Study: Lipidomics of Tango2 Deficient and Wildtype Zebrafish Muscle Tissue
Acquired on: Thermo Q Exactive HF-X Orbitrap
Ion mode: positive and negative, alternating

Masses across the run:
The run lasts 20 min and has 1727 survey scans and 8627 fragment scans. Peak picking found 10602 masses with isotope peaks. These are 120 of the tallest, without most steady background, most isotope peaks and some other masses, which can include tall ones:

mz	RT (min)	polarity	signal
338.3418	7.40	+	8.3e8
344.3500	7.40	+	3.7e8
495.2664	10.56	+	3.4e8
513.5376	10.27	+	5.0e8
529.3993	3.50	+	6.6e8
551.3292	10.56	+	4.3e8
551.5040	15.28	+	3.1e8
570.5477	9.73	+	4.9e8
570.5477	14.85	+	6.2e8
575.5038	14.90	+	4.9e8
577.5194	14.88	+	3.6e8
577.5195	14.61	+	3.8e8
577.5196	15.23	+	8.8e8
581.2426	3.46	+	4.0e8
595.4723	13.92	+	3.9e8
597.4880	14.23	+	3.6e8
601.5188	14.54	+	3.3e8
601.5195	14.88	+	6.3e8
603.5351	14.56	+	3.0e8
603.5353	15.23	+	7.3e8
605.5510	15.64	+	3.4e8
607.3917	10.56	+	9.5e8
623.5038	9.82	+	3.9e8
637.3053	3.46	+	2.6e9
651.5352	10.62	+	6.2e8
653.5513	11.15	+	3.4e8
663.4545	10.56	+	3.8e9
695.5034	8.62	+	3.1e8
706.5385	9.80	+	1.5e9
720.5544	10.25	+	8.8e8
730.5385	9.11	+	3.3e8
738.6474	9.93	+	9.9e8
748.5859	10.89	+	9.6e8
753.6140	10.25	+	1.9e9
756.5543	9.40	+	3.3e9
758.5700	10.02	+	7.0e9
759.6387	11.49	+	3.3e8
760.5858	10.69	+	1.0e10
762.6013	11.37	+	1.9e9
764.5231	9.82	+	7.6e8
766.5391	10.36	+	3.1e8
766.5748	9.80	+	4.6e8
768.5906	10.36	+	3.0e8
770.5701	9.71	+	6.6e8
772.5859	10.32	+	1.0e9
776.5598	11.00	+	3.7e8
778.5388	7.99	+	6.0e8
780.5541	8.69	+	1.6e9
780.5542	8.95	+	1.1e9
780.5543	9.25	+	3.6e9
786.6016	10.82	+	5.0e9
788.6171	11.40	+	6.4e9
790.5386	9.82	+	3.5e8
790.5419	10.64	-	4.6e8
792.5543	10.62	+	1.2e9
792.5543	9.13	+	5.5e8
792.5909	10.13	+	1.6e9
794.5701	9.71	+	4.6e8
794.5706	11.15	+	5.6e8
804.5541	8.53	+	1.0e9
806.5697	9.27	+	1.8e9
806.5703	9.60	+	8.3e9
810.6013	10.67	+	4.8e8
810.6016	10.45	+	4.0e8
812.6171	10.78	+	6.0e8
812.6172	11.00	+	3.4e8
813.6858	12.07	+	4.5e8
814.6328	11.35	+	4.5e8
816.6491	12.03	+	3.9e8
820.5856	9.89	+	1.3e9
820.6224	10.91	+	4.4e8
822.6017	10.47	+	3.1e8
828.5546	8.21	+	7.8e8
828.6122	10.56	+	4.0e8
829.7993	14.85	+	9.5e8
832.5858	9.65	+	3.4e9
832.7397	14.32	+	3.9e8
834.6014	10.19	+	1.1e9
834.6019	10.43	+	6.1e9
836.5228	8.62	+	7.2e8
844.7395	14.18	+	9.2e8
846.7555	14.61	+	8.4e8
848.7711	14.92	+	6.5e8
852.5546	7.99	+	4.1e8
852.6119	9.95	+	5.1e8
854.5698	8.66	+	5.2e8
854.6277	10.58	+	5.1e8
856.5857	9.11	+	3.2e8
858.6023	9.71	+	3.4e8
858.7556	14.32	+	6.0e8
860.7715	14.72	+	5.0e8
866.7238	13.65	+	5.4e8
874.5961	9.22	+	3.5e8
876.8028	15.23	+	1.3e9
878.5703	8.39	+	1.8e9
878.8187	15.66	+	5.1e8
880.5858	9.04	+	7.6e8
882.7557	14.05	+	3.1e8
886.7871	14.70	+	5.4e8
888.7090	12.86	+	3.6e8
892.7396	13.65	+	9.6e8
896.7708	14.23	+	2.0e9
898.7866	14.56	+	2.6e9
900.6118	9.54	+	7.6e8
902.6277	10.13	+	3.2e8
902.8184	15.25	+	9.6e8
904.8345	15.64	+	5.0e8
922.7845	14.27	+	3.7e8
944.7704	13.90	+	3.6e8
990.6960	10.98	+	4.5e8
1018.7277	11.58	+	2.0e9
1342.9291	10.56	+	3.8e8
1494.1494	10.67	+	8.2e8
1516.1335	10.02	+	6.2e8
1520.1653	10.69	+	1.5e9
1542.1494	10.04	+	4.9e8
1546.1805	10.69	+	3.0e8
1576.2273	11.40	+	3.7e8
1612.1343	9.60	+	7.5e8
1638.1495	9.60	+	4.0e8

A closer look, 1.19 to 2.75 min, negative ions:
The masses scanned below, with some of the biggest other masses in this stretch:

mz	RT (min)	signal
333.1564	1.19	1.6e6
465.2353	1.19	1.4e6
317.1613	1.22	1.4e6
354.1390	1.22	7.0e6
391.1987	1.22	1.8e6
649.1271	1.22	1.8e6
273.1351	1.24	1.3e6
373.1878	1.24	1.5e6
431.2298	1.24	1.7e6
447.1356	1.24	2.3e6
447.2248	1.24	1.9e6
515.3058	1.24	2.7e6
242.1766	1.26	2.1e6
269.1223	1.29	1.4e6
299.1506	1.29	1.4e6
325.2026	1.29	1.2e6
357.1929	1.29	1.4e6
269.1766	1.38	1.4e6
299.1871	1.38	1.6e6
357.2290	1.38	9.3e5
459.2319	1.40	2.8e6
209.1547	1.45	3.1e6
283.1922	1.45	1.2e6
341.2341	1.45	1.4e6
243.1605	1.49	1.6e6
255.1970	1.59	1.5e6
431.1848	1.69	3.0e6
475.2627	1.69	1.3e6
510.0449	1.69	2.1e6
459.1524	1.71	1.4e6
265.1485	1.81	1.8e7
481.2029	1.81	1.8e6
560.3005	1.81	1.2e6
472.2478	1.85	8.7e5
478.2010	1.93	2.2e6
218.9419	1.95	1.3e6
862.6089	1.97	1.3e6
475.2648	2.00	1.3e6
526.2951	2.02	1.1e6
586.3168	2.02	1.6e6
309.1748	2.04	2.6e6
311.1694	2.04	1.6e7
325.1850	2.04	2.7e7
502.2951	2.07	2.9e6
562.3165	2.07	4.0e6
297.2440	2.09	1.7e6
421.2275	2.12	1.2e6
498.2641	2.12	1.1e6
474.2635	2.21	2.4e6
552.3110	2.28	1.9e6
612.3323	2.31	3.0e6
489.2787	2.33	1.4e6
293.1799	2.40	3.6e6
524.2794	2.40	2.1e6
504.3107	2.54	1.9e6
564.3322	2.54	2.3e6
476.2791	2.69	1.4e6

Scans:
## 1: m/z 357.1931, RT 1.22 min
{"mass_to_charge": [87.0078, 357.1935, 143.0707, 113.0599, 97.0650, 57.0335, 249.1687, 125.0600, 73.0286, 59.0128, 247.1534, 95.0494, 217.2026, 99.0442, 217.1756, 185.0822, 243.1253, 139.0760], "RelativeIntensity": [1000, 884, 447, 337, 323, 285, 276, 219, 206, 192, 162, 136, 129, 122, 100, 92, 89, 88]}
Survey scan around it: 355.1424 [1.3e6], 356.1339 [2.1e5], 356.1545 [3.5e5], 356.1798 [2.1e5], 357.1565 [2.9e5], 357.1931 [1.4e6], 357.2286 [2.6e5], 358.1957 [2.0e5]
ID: Ion formula probably C18H29O7-. The call may need more than this one scan.

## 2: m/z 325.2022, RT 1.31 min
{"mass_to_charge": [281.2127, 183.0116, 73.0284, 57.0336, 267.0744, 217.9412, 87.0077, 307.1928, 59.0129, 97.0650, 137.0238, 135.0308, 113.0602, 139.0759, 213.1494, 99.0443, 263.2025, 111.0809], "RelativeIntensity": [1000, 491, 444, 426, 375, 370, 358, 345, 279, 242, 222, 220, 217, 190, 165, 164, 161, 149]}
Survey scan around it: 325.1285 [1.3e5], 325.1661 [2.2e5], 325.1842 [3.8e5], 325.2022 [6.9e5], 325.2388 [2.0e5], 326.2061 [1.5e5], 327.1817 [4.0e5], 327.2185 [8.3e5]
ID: Ion formula probably C18H29O5-. The spectrum may be mixed.

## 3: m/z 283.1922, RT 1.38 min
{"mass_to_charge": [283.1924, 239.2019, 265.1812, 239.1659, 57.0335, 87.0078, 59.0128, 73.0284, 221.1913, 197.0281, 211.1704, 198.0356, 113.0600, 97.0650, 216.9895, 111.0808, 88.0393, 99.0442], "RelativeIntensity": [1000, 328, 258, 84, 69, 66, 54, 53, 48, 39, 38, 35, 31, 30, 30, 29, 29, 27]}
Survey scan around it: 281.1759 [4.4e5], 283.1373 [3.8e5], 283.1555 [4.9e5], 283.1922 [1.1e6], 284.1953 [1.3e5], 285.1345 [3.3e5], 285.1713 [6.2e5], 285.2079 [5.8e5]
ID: The ion is C16H27O4-.
Assigned peaks: m/z 283.1924 precursor; m/z 265.1812 C16H25O3-; m/z 239.2019 C15H27O2-; m/z 239.1659 C14H23O3-; m/z 221.1913 C15H25O-; m/z 211.1704 C13H23O2-

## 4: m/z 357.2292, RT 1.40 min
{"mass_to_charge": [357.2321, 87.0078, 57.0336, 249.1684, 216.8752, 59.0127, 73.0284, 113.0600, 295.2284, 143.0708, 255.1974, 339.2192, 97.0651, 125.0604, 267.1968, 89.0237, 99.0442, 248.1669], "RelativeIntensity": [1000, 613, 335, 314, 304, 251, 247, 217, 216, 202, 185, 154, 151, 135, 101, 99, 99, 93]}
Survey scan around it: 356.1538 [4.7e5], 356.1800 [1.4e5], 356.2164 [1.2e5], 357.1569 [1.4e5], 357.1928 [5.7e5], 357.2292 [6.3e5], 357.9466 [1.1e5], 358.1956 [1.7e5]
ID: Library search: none. No formula scored well. The spectrum may be mixed.

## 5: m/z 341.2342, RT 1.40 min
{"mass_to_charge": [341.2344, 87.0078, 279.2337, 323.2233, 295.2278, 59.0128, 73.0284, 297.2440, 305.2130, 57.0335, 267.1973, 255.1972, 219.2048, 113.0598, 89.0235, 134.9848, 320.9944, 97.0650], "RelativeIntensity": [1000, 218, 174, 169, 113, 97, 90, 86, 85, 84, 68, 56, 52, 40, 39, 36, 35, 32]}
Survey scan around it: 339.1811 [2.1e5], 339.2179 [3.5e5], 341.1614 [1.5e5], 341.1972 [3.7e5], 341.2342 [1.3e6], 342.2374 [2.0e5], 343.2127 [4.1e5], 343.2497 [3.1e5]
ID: Ion formula probably C19H33O5-. This scan alone may not settle the call.

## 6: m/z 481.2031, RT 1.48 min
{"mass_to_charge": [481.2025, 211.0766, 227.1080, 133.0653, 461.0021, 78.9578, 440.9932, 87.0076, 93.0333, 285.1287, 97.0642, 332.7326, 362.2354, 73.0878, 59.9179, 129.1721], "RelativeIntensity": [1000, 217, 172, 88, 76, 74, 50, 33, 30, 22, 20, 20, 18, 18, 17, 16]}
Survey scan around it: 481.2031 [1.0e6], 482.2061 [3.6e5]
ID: Tentatively bis[4-[2-(4-hydroxyphenyl)propan-2-yl]phenyl] carbonate, CC(C)(c1ccc(O)cc1)c1ccc(OC(=O)Oc2ccc(C(C)(C)c3ccc(O)cc3)cc2)cc1 (C31H30O5, [M-H]-).
Possible structures for C31H30O5 [M-H]- (probability): bis[4-[2-(4-hydroxyphenyl)propan-2-yl]phenyl] carbonate, CC(C)(c1ccc(O)cc1)c1ccc(OC(=O)Oc2ccc(C(C)(C)c3ccc(O)cc3)cc2)cc1 (0.62); something else (0.38)
Assigned peaks: m/z 481.2025 precursor; m/z 285.1287 C21H17O-; m/z 227.1080 C15H15O2-; m/z 211.0766 C14H11O2-

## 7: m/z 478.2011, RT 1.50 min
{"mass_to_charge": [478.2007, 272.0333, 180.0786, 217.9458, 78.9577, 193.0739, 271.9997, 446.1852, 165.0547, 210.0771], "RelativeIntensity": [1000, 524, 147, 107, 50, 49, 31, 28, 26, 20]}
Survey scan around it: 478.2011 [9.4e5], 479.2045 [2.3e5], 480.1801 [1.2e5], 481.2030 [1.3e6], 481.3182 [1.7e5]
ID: Ion formula probably C24H33NO7P-.
Assigned peaks: m/z 478.2007 precursor; m/z 272.0333 C10H11NO6P-

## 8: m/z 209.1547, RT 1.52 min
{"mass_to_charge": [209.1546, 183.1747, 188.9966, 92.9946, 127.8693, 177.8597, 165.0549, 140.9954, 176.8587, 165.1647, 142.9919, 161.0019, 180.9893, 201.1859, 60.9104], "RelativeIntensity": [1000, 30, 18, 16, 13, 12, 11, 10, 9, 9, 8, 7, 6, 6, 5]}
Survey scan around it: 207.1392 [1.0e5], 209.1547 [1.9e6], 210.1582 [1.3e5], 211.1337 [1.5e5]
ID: Ion formula probably C13H21O2-. Another ion of the same compound would help confirm this.

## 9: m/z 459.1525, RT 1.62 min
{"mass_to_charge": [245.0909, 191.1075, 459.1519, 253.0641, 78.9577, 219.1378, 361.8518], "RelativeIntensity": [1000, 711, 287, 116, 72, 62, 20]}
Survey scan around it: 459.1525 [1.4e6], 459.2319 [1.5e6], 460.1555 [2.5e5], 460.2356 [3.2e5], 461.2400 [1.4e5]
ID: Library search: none. Tentative formulas, best first: C21H23N4O8-, score 0.52. If right, neutral C21H24N4O8, [M-H]-. Assuming C21H23N4O8-: fragments: 253.0641 C14H9N2O3-, 245.0909 C8H13N4O5-. The spectrum may be mixed.

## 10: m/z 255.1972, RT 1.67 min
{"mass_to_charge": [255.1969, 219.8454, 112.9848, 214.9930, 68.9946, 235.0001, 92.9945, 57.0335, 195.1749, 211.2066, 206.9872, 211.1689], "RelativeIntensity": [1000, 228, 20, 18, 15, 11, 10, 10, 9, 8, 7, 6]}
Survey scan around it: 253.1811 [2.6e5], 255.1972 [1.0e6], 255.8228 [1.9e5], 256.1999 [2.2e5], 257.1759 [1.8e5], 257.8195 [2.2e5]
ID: Ion formula probably C15H27O3-. This scan alone may not settle the call.

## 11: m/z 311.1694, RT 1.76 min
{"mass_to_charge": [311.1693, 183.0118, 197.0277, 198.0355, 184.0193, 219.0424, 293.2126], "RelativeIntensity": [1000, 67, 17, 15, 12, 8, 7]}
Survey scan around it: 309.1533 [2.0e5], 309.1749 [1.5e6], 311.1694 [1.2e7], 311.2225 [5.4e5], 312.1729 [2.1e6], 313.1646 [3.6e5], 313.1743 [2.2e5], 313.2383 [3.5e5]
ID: The ion is C17H27O3S-. This scan alone may not settle the call.

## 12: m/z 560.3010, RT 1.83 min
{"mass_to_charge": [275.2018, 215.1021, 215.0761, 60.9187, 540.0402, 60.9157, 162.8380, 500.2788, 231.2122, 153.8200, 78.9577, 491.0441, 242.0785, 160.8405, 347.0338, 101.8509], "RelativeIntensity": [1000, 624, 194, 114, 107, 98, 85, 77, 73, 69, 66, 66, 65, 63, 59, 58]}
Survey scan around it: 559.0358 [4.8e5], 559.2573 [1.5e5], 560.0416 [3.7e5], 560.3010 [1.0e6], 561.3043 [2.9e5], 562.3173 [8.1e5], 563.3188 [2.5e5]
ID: LPC 18:4, C26H46NO7P, [M+HCOO]-; lysophosphatidylcholine by its class-specific fragments. The chain is known only by its carbons and double bonds.
Assigned peaks: m/z 500.2788 C25H43NO7P-; m/z 275.2018 C18H27O2-; m/z 231.2122 C17H27-; m/z 215.0761 C16H9N-•

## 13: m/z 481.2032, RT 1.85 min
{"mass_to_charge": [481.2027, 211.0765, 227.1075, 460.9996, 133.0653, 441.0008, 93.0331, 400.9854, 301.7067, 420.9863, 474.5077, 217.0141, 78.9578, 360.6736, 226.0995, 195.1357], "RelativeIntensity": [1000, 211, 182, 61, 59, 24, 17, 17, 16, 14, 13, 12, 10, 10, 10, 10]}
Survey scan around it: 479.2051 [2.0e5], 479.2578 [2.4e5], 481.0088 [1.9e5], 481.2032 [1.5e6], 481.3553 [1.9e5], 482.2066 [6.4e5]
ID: Tentatively bis[4-[2-(4-hydroxyphenyl)propan-2-yl]phenyl] carbonate, CC(C)(c1ccc(O)cc1)c1ccc(OC(=O)Oc2ccc(C(C)(C)c3ccc(O)cc3)cc2)cc1 (C31H30O5, [M-H]-).
Possible structures for C31H30O5 [M-H]- (probability): bis[4-[2-(4-hydroxyphenyl)propan-2-yl]phenyl] carbonate, CC(C)(c1ccc(O)cc1)c1ccc(OC(=O)Oc2ccc(C(C)(C)c3ccc(O)cc3)cc2)cc1 (0.64); something else (0.36)
Assigned peaks: m/z 481.2027 precursor; m/z 227.1075 C15H15O2-; m/z 211.0765 C14H11O2-

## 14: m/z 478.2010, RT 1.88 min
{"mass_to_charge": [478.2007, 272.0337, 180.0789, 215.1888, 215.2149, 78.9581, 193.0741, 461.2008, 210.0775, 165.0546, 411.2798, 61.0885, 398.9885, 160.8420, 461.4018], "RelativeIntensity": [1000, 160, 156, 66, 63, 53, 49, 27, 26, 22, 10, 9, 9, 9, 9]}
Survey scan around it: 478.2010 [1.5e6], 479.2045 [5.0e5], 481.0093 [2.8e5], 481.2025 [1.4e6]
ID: Ion formula probably C24H33NO7P-.

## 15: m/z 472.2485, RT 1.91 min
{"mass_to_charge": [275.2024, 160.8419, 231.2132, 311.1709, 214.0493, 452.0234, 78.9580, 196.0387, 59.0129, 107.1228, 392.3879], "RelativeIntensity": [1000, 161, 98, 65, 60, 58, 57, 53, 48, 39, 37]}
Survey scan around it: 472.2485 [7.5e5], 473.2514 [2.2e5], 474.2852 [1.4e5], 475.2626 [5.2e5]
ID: LPE 18:4, C23H40NO7P, [M-H]-; lysophosphatidylethanolamine by its class-specific fragments.
Assigned peaks: m/z 275.2024 C18H27O2-; m/z 231.2132 C17H27-; m/z 214.0493 C5H13NO6P-; m/z 196.0387 C5H11NO5P-

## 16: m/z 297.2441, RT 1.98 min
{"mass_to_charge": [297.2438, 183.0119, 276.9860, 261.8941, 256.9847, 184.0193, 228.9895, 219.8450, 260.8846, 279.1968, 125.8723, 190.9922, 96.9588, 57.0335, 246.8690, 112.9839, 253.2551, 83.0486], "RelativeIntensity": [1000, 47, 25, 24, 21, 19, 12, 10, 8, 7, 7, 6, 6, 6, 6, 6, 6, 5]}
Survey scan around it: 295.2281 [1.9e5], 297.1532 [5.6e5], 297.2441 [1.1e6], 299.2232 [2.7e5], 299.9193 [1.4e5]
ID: Ion formula probably C18H33O3-.

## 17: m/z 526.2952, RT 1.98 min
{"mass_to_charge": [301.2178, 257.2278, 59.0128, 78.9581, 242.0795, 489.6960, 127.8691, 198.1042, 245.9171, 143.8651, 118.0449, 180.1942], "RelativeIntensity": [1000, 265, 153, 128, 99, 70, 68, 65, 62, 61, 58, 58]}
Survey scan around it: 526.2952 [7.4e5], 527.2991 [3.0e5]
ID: A weak lead: PE O-22:5, C27H46NO7P, [M-H]-.
Assigned peaks: m/z 301.2178 C20H29O2-; m/z 257.2278 C19H29-

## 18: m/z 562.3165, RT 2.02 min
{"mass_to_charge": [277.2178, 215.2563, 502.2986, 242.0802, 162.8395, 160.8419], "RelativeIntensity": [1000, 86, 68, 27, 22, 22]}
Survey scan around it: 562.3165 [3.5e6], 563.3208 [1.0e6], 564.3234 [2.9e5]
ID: Lipid: LPC 18:3 (C26H48NO7P, [M+HCOO]-). The chain is known only by its carbons and double bonds.
Assigned peaks: m/z 502.2986 C25H45NO7P-; m/z 277.2178 C18H29O2-

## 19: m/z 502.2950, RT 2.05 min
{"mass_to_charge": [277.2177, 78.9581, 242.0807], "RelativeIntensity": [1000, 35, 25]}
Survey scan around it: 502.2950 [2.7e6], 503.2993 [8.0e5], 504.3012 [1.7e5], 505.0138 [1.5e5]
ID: C25H45NO7P-; most likely C25H46NO7P as [M-H]-. No structure assigned. Likely class: Glycerophospholipids.
Possible structures for C25H46NO7P [M-H]- (probability): CCC=CCC=CCC=CCCCCCCCC(=O)OCC(O)COP(=O)(O)OCCN(C)C (0.43); something else (0.57)
Assigned peaks: m/z 277.2177 C18H29O2-

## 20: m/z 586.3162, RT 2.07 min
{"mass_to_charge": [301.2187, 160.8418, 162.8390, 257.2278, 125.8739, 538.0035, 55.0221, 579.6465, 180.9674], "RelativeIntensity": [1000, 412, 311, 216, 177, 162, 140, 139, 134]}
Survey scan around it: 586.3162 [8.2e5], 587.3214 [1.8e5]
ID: A weak lead: LPC 20:5, C28H48NO7P, [M+HCOO]-. Some main peaks are unassigned, so the spectrum may be mixed.

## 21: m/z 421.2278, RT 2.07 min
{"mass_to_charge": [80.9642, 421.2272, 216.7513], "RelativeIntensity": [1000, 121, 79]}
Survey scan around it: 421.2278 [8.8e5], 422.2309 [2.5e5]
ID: Ion formula probably C20H37O7S-.

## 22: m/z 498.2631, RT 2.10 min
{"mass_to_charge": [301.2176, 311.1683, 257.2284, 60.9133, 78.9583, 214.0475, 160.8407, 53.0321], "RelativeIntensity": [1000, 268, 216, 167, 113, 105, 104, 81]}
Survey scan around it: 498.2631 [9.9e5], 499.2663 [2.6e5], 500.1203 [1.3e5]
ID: A weak lead: LPE 20:5, C25H42NO7P, [M-H]-.
Assigned peaks: m/z 311.1683 C16H26NO3P-•; m/z 301.2176 C20H29O2-; m/z 257.2284 C19H29-

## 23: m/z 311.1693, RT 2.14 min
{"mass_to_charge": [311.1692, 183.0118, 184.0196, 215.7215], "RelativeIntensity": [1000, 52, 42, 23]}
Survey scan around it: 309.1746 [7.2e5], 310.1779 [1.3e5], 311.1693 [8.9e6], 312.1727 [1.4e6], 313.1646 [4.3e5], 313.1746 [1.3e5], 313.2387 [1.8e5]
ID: The ion is C17H27O3S-. This scan alone may not settle the call.

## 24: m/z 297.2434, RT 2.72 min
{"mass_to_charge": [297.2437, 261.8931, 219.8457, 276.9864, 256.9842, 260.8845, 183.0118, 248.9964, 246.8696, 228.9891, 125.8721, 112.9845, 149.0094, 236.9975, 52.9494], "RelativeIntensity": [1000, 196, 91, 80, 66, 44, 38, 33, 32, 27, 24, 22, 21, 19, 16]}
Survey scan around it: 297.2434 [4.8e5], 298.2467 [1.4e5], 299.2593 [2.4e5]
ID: Ion formula probably C18H33O3-.

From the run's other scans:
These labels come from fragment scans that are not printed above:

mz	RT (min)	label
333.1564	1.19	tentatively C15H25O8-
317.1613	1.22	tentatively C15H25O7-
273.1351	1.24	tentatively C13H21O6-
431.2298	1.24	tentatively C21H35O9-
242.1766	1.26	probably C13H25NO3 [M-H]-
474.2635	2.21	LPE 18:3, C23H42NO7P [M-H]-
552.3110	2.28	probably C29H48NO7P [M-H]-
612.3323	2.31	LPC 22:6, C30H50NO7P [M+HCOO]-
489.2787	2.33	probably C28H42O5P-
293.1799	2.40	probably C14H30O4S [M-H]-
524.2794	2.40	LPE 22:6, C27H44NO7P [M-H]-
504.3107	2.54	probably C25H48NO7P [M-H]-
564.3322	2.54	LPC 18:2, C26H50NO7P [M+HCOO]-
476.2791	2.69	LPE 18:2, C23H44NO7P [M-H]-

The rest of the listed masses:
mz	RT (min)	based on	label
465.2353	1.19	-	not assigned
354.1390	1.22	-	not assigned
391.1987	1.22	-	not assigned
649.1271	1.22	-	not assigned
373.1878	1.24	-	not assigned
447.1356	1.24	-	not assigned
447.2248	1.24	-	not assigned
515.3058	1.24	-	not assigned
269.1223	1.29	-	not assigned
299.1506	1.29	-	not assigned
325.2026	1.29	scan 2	tentatively C18H29O5- (the spectrum may be mixed)
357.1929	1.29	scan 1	tentatively C18H29O7-
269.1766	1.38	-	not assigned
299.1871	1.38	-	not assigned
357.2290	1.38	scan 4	not assigned
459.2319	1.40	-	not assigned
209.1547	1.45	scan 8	tentatively C13H21O2-
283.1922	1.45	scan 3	C16H27O4-
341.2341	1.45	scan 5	tentatively C19H33O5-
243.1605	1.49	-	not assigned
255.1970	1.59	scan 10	tentatively C15H27O3-
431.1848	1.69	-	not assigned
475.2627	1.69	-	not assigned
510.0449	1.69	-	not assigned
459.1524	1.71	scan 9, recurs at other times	not assigned (perhaps background, or a peak's tail)
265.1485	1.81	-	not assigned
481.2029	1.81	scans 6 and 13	tentatively bis[4-[2-(4-hydroxyphenyl)propan-2-yl]phenyl] carbonate, C31H30O5 [M-H]-, usually a lab contaminant
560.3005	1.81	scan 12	LPC 18:4, C26H46NO7P [M+HCOO]-
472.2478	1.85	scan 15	LPE 18:4, C23H40NO7P [M-H]-
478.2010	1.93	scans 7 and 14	tentatively C24H33NO7P-
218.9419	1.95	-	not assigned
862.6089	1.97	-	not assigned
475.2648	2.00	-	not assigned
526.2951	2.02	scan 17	tentatively PE O-22:5, C27H46NO7P [M-H]-
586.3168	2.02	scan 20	tentatively LPC 20:5, C28H48NO7P [M+HCOO]- (the spectrum may be mixed)
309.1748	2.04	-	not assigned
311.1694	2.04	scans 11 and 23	probably C17H27O3S-
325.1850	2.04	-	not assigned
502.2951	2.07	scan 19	probably C25H46NO7P [M-H]-
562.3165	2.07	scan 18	LPC 18:3, C26H48NO7P [M+HCOO]-
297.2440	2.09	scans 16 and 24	tentatively C18H33O3-
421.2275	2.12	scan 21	tentatively C20H37O7S-
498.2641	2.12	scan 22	tentatively LPE 20:5, C25H42NO7P [M-H]-